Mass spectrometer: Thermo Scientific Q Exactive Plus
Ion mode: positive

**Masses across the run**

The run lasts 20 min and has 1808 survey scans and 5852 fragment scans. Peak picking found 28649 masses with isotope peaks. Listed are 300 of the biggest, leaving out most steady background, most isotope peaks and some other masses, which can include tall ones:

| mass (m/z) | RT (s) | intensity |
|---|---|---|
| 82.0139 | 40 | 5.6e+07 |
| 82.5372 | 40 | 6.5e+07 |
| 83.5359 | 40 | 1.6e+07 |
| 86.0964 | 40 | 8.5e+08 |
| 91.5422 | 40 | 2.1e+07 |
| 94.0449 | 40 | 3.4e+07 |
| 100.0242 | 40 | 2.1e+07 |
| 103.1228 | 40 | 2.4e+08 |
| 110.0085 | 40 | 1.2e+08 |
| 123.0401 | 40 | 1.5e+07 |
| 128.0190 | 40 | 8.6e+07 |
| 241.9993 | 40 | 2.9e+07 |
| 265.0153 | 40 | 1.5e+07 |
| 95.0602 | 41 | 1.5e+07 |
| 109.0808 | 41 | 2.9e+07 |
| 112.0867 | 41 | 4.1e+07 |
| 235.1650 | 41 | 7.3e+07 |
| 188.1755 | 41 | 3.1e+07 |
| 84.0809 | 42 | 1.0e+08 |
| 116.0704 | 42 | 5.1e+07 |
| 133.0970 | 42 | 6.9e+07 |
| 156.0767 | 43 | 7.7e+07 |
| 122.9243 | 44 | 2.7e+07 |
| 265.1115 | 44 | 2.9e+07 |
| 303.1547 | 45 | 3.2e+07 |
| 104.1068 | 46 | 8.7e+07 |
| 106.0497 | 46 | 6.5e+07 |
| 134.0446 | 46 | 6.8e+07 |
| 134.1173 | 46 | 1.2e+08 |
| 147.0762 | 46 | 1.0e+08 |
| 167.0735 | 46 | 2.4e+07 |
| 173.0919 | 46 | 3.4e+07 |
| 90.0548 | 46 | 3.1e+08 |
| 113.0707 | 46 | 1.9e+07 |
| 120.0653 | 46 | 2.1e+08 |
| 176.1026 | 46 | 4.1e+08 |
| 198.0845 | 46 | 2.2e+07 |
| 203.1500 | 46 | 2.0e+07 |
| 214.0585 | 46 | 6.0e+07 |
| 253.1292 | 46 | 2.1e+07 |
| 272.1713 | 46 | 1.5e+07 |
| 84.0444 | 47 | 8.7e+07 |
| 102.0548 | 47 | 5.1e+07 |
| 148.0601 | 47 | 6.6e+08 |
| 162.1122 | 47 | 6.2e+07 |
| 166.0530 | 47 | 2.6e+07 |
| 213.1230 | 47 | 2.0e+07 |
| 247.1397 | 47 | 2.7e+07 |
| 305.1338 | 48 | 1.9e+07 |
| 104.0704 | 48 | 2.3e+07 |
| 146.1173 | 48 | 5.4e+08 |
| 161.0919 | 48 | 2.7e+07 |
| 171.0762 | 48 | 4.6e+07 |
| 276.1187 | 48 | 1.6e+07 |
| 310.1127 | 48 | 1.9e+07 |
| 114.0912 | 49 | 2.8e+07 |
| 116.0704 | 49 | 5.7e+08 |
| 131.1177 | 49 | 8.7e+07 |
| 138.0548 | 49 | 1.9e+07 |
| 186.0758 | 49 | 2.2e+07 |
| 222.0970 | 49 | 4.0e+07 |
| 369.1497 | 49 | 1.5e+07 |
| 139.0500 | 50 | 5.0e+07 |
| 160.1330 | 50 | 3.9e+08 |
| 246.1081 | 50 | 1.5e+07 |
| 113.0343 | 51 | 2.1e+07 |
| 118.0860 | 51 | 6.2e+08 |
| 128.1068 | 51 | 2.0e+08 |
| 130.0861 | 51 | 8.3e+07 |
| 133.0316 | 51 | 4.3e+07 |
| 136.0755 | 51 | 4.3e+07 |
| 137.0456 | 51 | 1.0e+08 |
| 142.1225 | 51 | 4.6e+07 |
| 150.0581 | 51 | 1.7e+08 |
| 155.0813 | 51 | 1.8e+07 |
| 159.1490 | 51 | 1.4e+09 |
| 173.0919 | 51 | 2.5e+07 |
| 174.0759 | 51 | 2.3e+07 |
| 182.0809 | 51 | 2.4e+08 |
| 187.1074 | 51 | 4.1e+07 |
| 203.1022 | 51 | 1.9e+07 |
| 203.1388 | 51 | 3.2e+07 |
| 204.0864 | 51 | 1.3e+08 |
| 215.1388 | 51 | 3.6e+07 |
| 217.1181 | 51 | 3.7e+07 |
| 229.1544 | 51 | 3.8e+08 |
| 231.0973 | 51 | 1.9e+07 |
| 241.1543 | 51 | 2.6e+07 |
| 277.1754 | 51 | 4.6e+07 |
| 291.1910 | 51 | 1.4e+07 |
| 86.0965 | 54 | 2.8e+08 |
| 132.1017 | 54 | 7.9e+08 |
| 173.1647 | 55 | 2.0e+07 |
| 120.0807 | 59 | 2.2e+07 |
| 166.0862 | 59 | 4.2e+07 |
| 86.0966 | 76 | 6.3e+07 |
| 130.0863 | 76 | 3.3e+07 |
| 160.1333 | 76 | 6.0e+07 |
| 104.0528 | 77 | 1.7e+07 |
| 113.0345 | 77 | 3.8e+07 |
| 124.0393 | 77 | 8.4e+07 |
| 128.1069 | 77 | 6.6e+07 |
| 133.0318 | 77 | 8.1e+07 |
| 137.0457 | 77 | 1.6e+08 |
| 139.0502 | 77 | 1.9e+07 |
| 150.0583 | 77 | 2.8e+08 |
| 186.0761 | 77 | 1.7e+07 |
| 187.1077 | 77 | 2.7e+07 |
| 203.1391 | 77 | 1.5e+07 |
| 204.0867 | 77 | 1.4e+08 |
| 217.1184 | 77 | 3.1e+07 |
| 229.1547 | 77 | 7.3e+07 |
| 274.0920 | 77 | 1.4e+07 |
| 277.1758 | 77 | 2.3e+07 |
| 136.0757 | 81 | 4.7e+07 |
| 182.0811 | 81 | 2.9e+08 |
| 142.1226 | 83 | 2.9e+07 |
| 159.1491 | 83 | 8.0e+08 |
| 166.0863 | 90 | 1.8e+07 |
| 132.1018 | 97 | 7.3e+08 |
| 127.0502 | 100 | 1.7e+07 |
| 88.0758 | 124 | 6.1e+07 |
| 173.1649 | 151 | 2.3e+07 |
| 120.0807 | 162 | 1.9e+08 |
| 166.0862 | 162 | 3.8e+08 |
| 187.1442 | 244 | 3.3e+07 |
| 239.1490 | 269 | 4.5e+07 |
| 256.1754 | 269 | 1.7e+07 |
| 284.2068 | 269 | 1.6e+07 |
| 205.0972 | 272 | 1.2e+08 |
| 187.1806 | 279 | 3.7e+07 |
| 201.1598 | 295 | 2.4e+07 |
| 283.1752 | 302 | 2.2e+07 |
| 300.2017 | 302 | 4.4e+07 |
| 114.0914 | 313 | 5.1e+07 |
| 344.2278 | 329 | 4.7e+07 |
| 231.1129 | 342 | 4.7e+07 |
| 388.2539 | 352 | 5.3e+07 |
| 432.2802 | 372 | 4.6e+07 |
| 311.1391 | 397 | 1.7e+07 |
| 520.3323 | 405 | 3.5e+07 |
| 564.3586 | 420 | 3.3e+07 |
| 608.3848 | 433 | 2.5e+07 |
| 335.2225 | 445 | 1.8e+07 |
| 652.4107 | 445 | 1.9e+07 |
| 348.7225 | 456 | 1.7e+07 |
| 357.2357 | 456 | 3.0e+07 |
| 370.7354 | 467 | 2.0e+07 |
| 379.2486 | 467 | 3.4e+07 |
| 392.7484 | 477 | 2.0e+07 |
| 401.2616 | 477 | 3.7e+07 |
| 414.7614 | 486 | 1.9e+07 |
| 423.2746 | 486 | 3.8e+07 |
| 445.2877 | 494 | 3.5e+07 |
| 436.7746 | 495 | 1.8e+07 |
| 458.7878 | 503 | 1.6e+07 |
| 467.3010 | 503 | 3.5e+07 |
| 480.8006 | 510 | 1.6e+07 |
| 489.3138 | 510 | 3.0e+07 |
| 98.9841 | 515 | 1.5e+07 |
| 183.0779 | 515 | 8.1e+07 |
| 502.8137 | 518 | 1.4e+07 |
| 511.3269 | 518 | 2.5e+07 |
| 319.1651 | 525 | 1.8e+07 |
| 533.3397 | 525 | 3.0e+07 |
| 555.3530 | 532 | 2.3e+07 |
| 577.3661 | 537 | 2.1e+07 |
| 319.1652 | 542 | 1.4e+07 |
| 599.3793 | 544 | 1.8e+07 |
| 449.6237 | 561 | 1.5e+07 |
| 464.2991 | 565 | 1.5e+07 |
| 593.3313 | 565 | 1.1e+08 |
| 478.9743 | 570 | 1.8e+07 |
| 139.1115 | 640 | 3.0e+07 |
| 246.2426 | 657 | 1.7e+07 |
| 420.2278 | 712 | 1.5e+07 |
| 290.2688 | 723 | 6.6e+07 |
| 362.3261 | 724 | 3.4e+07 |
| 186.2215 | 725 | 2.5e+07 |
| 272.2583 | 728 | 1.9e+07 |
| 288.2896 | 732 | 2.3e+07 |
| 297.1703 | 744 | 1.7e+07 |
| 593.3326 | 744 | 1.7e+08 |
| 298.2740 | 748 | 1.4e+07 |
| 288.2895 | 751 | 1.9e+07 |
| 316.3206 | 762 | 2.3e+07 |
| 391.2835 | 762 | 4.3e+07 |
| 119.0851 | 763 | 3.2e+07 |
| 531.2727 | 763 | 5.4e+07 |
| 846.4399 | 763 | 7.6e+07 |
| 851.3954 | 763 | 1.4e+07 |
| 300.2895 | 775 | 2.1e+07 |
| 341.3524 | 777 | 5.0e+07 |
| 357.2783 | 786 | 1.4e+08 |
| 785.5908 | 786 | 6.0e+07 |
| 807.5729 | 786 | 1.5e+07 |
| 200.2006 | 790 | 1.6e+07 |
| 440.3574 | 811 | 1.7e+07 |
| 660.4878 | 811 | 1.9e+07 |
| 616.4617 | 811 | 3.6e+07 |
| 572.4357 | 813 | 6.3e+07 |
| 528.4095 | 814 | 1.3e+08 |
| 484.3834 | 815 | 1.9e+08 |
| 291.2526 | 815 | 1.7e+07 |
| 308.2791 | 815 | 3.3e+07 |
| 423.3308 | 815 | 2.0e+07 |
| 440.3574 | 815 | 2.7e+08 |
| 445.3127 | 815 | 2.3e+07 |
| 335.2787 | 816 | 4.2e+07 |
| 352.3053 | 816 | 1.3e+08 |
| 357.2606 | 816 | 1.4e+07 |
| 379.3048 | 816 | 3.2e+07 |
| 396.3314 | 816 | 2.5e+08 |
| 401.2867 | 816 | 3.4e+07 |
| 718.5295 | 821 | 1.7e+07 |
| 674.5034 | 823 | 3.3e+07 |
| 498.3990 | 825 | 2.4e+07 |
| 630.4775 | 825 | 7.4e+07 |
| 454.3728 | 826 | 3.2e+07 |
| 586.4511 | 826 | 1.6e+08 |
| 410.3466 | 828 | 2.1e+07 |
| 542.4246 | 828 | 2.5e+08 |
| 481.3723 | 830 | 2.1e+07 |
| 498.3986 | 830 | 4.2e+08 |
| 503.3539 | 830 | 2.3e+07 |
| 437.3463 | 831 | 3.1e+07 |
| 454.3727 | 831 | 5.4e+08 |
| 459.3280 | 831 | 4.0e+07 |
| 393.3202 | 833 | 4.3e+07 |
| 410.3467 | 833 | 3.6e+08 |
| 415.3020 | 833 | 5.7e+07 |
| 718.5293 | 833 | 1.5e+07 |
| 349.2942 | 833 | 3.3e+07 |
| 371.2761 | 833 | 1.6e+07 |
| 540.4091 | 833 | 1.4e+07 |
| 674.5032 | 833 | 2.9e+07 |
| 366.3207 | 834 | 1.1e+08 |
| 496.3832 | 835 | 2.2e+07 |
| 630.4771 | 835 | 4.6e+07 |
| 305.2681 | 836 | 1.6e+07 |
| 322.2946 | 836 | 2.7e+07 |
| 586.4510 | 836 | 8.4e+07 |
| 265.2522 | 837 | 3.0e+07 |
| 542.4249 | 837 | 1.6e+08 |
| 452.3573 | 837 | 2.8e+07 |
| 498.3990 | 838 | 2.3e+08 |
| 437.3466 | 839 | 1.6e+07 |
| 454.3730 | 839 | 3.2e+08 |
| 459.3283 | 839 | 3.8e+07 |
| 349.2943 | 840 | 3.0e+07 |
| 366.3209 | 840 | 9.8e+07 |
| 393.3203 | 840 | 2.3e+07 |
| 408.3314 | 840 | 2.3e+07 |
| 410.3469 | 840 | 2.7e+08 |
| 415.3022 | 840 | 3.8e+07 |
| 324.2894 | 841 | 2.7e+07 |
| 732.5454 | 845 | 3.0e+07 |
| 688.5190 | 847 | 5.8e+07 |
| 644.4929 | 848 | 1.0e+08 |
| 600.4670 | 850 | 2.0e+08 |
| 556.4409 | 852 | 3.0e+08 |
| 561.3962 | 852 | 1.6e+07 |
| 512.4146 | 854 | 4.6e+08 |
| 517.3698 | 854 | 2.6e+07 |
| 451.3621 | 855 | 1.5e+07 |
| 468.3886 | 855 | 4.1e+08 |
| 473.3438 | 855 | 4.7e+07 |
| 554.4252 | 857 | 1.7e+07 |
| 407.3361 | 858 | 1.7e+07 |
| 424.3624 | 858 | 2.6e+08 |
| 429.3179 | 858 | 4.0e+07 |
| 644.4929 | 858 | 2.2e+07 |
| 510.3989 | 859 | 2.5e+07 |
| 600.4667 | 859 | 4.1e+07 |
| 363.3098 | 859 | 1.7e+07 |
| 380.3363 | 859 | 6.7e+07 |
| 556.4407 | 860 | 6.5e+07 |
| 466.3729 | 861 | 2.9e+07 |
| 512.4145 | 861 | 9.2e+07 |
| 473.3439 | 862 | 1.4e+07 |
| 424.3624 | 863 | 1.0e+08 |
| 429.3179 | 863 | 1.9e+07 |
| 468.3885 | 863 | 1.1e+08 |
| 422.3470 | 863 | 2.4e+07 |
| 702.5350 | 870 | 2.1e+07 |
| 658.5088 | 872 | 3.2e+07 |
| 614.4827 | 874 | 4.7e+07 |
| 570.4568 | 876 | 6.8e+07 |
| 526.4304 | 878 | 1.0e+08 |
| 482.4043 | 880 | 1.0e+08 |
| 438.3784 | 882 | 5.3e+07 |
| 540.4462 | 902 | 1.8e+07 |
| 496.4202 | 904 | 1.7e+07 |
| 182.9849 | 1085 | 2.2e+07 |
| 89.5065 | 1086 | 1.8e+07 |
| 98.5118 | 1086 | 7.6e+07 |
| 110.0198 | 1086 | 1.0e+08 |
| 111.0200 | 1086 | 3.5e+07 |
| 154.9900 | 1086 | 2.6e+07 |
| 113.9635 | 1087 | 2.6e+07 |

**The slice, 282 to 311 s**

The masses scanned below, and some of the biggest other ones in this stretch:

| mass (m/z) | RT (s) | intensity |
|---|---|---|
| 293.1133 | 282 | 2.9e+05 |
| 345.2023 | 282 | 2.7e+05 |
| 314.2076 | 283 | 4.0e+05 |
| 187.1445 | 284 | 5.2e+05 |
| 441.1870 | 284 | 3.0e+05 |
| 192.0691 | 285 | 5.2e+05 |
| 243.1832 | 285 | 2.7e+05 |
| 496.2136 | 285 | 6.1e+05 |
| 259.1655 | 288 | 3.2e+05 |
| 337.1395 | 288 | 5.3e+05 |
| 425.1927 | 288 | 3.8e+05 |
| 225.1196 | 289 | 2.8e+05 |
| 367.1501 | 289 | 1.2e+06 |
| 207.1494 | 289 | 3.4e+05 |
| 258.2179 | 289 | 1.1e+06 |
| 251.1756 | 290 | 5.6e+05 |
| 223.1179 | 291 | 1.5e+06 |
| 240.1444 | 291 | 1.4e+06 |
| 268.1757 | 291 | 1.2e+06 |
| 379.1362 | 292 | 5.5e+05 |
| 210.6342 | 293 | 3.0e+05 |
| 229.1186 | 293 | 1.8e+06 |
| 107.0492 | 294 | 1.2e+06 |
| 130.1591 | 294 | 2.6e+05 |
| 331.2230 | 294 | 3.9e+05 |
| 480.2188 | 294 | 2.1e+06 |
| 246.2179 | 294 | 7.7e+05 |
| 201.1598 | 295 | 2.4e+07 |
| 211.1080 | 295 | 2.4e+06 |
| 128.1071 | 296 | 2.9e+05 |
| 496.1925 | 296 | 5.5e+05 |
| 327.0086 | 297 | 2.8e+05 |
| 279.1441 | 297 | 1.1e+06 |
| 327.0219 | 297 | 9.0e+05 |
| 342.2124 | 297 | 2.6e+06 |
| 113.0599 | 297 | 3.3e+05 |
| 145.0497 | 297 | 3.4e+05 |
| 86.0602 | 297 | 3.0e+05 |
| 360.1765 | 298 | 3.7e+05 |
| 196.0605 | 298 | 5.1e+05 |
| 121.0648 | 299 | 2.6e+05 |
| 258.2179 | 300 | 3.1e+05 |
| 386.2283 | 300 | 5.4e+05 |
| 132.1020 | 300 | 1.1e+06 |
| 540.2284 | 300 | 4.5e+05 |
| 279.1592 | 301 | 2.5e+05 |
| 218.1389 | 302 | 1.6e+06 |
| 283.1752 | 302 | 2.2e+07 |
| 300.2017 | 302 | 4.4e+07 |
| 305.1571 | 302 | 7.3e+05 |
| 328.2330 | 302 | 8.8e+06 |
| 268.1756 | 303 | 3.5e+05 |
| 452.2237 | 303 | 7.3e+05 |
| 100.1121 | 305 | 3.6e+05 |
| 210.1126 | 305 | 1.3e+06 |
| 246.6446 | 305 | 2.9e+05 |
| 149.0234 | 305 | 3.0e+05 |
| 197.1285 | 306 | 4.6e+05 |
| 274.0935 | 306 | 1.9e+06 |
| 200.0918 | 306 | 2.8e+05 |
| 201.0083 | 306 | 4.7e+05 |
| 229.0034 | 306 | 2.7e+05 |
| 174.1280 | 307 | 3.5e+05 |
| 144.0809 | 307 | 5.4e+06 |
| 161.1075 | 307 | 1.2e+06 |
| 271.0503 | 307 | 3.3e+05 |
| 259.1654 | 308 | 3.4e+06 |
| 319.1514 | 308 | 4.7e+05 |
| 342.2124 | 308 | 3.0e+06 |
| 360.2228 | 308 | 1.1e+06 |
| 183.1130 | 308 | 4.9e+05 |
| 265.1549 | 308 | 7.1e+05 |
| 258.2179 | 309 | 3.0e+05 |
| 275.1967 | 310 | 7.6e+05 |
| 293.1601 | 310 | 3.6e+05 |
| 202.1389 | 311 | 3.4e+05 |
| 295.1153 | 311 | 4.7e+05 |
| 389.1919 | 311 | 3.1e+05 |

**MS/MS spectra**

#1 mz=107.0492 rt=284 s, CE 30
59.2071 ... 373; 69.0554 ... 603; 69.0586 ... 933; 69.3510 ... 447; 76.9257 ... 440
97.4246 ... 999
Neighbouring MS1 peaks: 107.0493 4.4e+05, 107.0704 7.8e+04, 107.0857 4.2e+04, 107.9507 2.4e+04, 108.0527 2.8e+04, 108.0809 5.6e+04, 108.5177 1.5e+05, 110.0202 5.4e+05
The ion is C7H7O+. May be an in-source fragment. Some main peaks are unassigned, so the spectrum may be mixed.

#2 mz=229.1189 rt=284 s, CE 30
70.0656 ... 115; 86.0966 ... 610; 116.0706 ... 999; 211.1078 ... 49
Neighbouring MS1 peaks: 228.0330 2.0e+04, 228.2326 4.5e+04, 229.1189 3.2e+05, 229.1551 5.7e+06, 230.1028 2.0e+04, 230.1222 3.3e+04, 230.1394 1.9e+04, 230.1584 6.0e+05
C10H17N2O4+; most likely C10H16N2O4 as [M+H]+. No structure assigned. The spectrum may be mixed.
Structure candidates for C10H16N2O4 [M+H]+, most likely first: Pyroglutamylvaline, CC(C)C(NC(=O)C1CCC(=O)N1)C(=O)O (0.17) | Hydroxyprolyl-Proline, O=C(O)C1CCCN1C(=O)C1CC(O)CN1 (0.03) | CC(C)C(N)C(=O)N1C(=O)CCC1C(=O)O (0.03) | not listed (0.77)

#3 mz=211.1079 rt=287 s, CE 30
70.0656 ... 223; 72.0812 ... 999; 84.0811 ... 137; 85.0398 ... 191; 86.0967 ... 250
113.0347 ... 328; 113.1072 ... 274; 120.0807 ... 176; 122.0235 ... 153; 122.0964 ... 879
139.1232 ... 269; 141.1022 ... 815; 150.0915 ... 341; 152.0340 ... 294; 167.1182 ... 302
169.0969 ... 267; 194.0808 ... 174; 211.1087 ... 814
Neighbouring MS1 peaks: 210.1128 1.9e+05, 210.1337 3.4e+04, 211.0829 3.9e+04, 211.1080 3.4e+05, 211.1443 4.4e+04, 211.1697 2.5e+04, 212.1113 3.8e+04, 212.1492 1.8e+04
Ion formula probably C10H15N2O3+.

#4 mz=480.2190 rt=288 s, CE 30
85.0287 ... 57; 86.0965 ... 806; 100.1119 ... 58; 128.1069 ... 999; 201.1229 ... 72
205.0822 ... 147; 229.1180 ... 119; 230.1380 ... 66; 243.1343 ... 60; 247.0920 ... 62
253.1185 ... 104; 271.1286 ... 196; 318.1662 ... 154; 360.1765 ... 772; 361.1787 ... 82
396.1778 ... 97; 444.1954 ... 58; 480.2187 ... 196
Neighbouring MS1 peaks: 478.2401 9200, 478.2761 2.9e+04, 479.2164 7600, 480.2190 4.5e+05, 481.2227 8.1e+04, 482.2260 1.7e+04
C19H34N3O11+; most likely C19H33N3O11 as [M+H]+. No structure assigned.

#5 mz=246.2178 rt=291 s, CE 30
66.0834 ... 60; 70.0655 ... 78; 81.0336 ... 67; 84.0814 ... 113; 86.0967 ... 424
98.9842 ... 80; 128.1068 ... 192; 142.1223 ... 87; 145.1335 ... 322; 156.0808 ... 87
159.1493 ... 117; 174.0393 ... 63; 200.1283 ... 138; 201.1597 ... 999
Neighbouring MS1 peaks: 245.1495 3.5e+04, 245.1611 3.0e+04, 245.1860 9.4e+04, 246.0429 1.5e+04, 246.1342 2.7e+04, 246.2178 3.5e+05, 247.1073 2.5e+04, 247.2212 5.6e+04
C12H28N3O2+; most likely C12H24N2O2 as [M+NH4]+. No structure assigned. Class: Carboxylic acids and derivatives.
Structure candidates for C12H24N2O2 [M+NH4]+, most likely first: N-[5-(propanoylamino)pentyl]butanamide, CCCC(=O)NCCCCCNC(=O)CC (0.11) | CCCCC(=O)NCCCCCNC(C)=O (in silico) (0.04) | not listed (0.85)

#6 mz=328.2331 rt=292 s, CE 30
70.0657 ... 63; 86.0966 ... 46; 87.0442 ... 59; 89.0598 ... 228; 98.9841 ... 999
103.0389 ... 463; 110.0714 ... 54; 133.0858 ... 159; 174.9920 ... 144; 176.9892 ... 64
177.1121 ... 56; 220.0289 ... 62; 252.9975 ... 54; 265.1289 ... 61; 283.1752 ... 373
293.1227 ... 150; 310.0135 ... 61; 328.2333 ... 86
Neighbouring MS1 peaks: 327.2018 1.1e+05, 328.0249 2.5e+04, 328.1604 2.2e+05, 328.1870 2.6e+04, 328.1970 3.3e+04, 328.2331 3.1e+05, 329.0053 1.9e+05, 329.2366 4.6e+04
Ion formula probably C14H34NO7+. A better scan would help confirm this. Some main peaks are unassigned, so the spectrum may be mixed. The spectrum may be mixed.

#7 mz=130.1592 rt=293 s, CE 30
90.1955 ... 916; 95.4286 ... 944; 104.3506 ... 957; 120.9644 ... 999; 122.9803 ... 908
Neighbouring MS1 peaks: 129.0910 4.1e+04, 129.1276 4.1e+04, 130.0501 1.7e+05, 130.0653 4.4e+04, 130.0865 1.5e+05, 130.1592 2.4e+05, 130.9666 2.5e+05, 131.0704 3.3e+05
Ion formula probably C8H20N+. A better scan would help confirm this. Some main peaks are unassigned, so the spectrum may be mixed. The spectrum may be mixed.

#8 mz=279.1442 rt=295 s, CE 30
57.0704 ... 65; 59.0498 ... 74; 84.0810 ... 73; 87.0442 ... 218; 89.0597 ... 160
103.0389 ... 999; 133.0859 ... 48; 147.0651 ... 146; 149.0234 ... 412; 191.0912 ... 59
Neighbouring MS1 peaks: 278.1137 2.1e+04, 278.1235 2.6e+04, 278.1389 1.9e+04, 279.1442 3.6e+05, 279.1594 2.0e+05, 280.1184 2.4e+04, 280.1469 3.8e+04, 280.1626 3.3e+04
C12H23O7+; most likely C12H22O7 as [M+H]+. No structure assigned.
Structure candidates for C12H22O7 [M+H]+, most likely first: 1,4,7,10,13,16-hexaoxacyclooctadecan-2-one, O=C1COCCOCCOCCOCCOCCO1 (0.44) | C1=COCCOOCCOCCOCCOCCO1 (in silico) (0.03) | not listed (0.53)

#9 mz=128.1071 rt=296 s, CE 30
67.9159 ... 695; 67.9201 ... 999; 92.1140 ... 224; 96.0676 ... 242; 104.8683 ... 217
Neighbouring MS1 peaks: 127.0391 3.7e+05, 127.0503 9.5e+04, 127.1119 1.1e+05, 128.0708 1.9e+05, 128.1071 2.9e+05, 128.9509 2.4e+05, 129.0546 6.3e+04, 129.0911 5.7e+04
The ion is C7H14NO+. Some main peaks are unassigned, so the spectrum may be mixed.

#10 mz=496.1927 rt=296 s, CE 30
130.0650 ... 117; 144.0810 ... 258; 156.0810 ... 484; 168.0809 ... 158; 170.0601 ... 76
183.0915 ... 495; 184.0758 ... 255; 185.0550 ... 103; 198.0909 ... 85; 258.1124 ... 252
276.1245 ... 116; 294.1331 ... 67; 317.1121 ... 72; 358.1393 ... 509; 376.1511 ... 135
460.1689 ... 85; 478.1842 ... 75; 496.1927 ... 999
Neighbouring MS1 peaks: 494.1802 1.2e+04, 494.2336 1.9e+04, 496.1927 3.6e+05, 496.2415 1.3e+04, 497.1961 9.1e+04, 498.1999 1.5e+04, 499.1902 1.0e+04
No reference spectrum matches. No confident formula. Fragments with one fitting formula: 156.0810 C11H10N+, 144.0810 C10H10N+, 130.0650 C9H8N+.

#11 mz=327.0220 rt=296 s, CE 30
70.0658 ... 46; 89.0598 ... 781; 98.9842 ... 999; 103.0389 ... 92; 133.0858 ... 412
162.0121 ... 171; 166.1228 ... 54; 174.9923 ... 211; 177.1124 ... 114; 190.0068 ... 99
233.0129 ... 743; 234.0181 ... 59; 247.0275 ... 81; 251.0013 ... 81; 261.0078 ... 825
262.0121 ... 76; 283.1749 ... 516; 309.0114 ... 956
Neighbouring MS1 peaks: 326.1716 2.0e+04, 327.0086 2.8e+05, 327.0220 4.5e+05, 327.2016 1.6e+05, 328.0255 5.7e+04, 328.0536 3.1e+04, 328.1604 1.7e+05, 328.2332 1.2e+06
Ion formula probably C11H11N4O4S2+. A better scan would help confirm this. The spectrum may be mixed.

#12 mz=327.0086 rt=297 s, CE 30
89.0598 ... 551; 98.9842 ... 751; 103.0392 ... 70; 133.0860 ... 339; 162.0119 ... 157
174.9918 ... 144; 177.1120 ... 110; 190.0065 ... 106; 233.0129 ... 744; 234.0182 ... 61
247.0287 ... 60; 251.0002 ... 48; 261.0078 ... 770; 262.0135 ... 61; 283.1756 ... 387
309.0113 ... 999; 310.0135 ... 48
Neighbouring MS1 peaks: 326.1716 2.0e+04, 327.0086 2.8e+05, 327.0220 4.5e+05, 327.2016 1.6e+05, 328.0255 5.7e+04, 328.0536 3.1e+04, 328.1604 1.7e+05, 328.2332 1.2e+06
Ion formula probably C9H19Cl3O4P+. A better scan would help confirm this. The spectrum may be mixed.

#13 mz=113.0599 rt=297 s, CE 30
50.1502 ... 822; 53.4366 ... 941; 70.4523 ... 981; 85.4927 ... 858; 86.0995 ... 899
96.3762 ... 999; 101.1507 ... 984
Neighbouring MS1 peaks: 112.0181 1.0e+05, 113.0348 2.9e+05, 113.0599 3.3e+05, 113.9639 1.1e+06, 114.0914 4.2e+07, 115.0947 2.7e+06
Ion formula probably C6H9O2+. May be an in-source fragment. Some main peaks are unassigned, so the spectrum may be mixed. The spectrum may be mixed.

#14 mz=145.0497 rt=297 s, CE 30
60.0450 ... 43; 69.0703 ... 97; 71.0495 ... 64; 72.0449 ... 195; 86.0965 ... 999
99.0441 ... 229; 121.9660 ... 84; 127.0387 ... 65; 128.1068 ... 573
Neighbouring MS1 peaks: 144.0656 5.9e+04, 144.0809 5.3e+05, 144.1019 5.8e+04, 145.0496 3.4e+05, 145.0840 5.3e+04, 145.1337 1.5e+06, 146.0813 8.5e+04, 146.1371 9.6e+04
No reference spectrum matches. No confident formula. Fragments with one fitting formula: 127.0387 C6H7O3+, 99.0441 C5H7O2+, 72.0449 C3H6NO+, 71.0495 C4H7O+, 69.0703 C5H9+. The spectrum may be mixed.

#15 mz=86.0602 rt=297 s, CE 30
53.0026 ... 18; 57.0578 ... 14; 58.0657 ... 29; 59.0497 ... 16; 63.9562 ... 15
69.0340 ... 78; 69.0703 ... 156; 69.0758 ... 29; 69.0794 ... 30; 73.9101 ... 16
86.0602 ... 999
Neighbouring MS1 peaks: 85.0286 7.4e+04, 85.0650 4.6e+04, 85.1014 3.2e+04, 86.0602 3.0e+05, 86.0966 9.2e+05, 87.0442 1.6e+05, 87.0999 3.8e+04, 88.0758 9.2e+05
The ion is C4H8NO+. May be an in-source fragment. The spectrum may be mixed.

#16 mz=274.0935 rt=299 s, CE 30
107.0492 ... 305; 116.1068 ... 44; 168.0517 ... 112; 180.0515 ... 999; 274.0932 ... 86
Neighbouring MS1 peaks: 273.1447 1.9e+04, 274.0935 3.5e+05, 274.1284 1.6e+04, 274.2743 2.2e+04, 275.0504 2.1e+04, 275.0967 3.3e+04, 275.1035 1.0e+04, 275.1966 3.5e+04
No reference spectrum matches. No confident formula. Fragments with one fitting formula: 107.0492 C7H7O+.

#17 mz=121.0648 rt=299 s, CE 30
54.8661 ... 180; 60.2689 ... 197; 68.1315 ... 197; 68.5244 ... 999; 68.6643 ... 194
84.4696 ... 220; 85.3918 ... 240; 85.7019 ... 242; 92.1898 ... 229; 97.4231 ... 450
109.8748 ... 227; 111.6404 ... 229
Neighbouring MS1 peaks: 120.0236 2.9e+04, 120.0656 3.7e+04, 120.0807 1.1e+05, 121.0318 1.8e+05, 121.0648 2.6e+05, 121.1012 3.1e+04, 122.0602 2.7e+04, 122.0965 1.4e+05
The ion is C8H9O+. May be an in-source fragment. Some main peaks are unassigned, so the spectrum may be mixed.

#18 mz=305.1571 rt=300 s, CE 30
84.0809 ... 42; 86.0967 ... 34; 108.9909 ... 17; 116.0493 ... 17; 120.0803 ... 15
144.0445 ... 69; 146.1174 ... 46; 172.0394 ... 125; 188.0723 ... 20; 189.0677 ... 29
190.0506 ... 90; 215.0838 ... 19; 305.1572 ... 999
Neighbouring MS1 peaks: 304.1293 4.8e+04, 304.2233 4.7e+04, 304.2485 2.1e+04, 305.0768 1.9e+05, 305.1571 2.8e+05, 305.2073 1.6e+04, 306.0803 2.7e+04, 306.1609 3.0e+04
[M+H]+ of C17H21NO4; best candidate, uncertain: fenoterol, CC(Cc1ccc(O)cc1)NCC(O)c1cc(O)cc(O)c1. The selected precursor is its M+1 isotope peak.

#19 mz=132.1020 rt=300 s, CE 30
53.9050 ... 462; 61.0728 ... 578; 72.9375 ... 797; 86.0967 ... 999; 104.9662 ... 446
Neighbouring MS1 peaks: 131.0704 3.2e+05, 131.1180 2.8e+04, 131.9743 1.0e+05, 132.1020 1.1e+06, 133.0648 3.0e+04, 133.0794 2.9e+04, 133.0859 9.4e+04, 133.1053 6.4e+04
C6H14NO2+; most likely C6H13NO2 as [M+H]+. No structure assigned. Some main peaks are unassigned, so the spectrum may be mixed.

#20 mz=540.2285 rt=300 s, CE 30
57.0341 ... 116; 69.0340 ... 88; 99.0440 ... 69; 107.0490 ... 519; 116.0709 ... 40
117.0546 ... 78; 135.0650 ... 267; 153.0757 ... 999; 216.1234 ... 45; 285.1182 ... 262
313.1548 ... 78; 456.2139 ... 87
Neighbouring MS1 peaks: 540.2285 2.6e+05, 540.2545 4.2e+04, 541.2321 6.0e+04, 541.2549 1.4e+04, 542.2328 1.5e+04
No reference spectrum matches. No confident formula. Fragments with one fitting formula: 153.0757 C5H13O5+, 117.0546 C5H9O3+, 107.0490 C7H7O+, 69.0340 C4H5O+, 57.0341 C3H5O+.

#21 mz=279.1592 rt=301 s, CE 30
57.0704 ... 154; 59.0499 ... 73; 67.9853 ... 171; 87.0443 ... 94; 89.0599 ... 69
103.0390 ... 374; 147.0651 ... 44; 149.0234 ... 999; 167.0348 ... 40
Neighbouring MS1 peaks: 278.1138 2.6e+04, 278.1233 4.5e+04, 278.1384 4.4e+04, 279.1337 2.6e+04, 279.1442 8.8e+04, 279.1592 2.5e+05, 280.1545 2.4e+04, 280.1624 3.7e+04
C16H23O4+; most likely C16H22O4 as [M+H]+. No structure assigned. Class: Benzene and substituted derivatives.
Structure candidates for C16H22O4 [M+H]+, most likely first: Dibutyl phthalate, CCCCOC(=O)c1ccccc1C(=O)OCCCC (0.10) | Diisobutyl phthalate, CC(C)COC(=O)c1ccccc1C(=O)OCC(C)C (0.09) | Octyl hydrogen phthalate, CCCCCCCCOC(=O)c1ccccc1C(=O)O (0.04) | not listed (0.77)

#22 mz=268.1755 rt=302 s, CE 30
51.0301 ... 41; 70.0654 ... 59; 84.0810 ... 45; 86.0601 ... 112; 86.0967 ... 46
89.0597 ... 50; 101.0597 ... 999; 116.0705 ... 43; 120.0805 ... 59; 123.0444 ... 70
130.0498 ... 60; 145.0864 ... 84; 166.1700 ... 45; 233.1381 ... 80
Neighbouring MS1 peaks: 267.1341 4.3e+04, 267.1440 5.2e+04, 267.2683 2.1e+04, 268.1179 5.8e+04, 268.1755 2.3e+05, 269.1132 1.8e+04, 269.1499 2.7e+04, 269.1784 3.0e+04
The ion is C11H26NO6+.

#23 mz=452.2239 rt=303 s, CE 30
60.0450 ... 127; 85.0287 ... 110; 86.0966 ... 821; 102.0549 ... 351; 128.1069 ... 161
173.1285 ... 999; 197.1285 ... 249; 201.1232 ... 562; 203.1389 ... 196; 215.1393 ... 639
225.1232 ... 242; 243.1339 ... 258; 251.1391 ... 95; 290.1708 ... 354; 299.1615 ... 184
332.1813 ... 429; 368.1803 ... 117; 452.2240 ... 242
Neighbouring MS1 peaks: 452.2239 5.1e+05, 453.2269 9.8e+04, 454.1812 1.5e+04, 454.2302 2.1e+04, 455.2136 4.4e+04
C18H34N3O10+; most likely C18H33N3O10 as [M+H]+. No structure assigned.

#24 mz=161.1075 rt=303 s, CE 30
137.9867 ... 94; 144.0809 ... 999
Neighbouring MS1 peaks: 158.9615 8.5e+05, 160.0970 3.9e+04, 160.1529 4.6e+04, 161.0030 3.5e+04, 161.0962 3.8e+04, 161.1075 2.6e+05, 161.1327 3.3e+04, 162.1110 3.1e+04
C10H13N2+; most likely C10H12N2 as [M+H]+. No structure assigned. Class: Indoles and derivatives.
Structure candidates for C10H12N2 [M+H]+, most likely first: Tryptamine, NCCc1c[nH]c2ccccc12 (0.13) | Anatabine, C1=CCC(c2cccnc2)NC1 (0.04) | not listed (0.83)

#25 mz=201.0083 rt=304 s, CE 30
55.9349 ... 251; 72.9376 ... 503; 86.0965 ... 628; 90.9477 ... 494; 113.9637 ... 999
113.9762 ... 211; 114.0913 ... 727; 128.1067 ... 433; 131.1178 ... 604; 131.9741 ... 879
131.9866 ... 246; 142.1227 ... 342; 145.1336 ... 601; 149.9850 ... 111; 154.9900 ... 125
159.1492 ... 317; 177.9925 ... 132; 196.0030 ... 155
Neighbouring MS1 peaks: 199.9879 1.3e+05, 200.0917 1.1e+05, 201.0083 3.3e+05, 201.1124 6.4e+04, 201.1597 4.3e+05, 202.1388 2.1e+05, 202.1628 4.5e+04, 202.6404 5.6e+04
Likely inorganic or metal-containing ion. The spectrum may be mixed.

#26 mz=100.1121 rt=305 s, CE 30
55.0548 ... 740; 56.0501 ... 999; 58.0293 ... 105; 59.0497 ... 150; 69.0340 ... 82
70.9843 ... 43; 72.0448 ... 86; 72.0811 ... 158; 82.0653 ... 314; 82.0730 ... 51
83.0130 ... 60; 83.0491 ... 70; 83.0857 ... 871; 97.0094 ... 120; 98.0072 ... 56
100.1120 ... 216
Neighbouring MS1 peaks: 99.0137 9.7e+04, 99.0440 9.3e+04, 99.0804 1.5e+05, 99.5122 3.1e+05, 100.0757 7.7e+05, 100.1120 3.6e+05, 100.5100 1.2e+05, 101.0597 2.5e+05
Ion formula probably C6H14N+. May be an in-source fragment. The spectrum may be mixed.

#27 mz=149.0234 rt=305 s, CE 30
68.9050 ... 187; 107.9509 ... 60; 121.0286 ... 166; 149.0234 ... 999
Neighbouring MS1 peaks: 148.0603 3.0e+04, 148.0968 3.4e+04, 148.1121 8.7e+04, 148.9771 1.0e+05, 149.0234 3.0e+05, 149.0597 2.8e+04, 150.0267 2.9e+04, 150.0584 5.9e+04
Ion formula probably C8H5O3+.

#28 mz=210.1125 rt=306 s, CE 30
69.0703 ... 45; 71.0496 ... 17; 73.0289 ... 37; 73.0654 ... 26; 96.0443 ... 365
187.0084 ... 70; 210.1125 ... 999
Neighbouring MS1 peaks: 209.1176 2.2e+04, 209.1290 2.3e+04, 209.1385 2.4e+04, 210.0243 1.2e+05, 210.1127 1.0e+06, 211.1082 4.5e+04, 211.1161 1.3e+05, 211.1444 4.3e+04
Ion formula probably C11H16NO3+.

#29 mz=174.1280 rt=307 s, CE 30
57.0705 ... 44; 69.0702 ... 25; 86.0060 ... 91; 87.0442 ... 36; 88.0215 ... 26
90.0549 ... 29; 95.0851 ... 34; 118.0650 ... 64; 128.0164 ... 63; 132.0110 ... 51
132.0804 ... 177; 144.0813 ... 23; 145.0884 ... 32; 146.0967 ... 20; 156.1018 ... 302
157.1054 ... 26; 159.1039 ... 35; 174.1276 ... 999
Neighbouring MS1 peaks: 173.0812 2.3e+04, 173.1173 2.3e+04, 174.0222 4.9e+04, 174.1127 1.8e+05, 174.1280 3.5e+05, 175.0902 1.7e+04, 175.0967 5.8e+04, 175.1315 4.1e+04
The ion is C12H16N+.

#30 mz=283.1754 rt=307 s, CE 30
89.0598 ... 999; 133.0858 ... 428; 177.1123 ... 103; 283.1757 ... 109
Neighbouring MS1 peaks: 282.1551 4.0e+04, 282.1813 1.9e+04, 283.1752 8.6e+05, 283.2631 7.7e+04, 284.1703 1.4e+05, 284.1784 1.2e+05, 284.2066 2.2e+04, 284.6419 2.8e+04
Level 2: Hexaethylene glycol | C12H26O7 | [M+H]+ | OCCOCCOCCOCCOCCOCCO. Class: Organic oxygen compounds > Organooxygen compounds.

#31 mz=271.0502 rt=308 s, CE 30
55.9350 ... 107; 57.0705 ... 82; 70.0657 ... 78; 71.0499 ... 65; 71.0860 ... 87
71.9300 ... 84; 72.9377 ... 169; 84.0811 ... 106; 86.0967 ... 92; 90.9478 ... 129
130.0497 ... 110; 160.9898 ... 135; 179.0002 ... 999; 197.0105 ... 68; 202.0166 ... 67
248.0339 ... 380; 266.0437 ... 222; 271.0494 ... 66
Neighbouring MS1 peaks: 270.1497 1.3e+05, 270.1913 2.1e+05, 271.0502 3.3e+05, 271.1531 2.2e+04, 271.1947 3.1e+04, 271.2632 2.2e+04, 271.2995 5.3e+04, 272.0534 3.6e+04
Probably not a sample metabolite as such: iron adduct ion, FeC10H17NO4+.

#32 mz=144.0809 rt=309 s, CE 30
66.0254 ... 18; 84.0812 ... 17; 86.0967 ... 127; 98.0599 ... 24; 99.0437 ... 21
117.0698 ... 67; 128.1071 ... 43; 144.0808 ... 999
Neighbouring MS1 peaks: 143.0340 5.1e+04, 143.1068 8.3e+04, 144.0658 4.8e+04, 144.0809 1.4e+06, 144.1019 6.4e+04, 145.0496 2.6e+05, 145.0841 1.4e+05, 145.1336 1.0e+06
Elutes with scan 24, and the two masses fit one molecule, C10H12N2, as [M+H]+ there and [M+H-NH3]+ here. The ion is then C10H10N+.

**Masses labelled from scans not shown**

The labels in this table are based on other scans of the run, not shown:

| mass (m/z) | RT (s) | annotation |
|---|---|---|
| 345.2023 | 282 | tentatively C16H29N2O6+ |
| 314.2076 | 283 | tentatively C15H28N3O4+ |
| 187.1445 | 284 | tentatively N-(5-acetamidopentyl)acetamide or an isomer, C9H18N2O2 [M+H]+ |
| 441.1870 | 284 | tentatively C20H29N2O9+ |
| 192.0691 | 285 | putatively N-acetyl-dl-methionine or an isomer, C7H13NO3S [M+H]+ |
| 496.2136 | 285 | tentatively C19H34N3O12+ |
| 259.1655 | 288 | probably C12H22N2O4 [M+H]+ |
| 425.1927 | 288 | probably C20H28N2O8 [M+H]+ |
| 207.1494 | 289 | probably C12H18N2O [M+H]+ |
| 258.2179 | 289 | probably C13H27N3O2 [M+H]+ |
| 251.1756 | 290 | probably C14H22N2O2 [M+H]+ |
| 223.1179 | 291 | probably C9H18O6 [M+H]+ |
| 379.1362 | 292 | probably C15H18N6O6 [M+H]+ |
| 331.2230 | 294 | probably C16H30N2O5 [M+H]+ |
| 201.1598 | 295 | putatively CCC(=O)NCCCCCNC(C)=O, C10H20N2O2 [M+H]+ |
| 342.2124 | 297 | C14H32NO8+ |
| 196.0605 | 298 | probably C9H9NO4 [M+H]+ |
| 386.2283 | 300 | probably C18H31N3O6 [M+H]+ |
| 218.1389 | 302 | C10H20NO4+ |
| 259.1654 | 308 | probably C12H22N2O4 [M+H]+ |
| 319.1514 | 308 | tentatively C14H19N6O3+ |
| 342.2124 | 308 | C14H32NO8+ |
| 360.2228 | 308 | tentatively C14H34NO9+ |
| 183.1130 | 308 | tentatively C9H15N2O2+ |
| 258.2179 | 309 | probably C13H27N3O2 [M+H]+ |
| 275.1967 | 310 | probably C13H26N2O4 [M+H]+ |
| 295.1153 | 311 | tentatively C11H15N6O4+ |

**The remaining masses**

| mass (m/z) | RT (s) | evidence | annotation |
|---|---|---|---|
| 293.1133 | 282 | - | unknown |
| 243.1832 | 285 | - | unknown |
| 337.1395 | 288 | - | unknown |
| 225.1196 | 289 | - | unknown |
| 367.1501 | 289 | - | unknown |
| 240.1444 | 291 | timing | probably [M+NH4]+ of the molecule that gives 223.1179 (C9H18O6) |
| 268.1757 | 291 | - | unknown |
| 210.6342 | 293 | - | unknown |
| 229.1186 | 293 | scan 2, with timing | C10H17N2O4+, probably an in-source fragment of the molecule that gives 480.2188 (C19H33N3O11) |
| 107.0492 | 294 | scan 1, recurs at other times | probably C7H7O+ (the spectrum may be mixed) (perhaps background, or a peak's tail) |
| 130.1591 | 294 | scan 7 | tentatively C8H20N+ (the spectrum may be mixed) |
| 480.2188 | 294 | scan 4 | probably C19H33N3O11 [M+H]+ |
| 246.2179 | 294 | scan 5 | probably C12H24N2O2 [M+NH4]+ |
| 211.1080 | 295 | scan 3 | tentatively C10H15N2O3+ |
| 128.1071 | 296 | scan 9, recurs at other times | probably C7H14NO+ (the spectrum may be mixed) (perhaps background, or a peak's tail) |
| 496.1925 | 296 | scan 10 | unknown |
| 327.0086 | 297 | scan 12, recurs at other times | tentatively C9H19Cl3O4P+ (the spectrum may be mixed) (perhaps background, or a peak's tail) |
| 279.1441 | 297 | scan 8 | probably C12H22O7 [M+H]+ |
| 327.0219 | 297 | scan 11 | tentatively C11H11N4O4S2+ (the spectrum may be mixed) |
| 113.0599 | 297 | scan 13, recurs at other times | tentatively C6H9O2+ (the spectrum may be mixed) (perhaps background, or a peak's tail) |
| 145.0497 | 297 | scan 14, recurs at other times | unknown (perhaps background, or a peak's tail) |
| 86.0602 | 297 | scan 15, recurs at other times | probably C4H8NO+ (the spectrum may be mixed) (perhaps background, or a peak's tail) |
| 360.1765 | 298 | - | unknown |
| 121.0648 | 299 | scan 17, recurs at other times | probably C8H9O+ (the spectrum may be mixed) (perhaps background, or a peak's tail) |
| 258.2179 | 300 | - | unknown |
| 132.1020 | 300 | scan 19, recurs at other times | probably C6H13NO2 [M+H]+ (the spectrum may be mixed) (perhaps background, or a peak's tail) |
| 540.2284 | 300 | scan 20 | unknown |
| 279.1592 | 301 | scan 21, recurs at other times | probably C16H22O4 [M+H]+ (perhaps background, or a peak's tail) |
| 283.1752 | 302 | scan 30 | putatively Hexaethylene glycol, C12H26O7 [M+H]+, usually a lab contaminant |
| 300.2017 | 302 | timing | probably [M+NH4]+ of the molecule that gives 283.1752 (putatively Hexaethylene glycol), usually a lab contaminant |
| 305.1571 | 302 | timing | probably [M+Na]+ of the molecule that gives 283.1752 (putatively Hexaethylene glycol), usually a lab contaminant |
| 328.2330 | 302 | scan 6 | tentatively C14H34NO7+ (the spectrum may be mixed), in a PEG-type series, so probably a contaminant |
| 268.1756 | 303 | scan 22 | C11H26NO6+ |
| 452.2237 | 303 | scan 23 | probably C18H33N3O10 [M+H]+ |
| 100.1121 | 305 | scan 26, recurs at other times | tentatively C6H14N+ (the spectrum may be mixed) (perhaps background, or a peak's tail) |
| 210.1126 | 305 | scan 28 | tentatively C11H16NO3+ |
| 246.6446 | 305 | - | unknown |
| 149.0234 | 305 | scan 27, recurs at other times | tentatively C8H5O3+ (perhaps background, or a peak's tail) |
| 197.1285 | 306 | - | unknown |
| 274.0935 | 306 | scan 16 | unknown |
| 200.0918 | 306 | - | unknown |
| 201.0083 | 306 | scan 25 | probably an inorganic or metal-containing ion |
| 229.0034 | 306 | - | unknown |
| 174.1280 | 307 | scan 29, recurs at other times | probably C12H16N+ (perhaps background, or a peak's tail) |
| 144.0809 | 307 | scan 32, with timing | probably [M+H-NH3]+ of the molecule that gives 161.1075 (C10H12N2) |
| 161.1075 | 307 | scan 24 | probably C10H12N2 [M+H]+ |
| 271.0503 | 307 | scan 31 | probably an iron adduct ion |
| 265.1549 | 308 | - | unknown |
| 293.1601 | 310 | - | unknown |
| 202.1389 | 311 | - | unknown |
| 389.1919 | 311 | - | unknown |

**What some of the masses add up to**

- At 291 s, 2 masses probably come from one molecule, C9H18O6: 223.1179 [M+H]+ and 240.1444 [M+NH4]+.
- At 294 s, 2 masses probably come from one molecule, C19H33N3O11: 480.2188 [M+H]+ and 229.1186 fragment.
- At 302 s, 3 masses probably come from one molecule, putatively Hexaethylene glycol (C12H26O7), usually a lab contaminant: 283.1752 [M+H]+, 305.1571 [M+Na]+ and 300.2017 [M+NH4]+.
- At 307 s, 2 masses probably come from one molecule, C10H12N2: 161.1075 [M+H]+ and 144.0809 [M+H-NH3]+.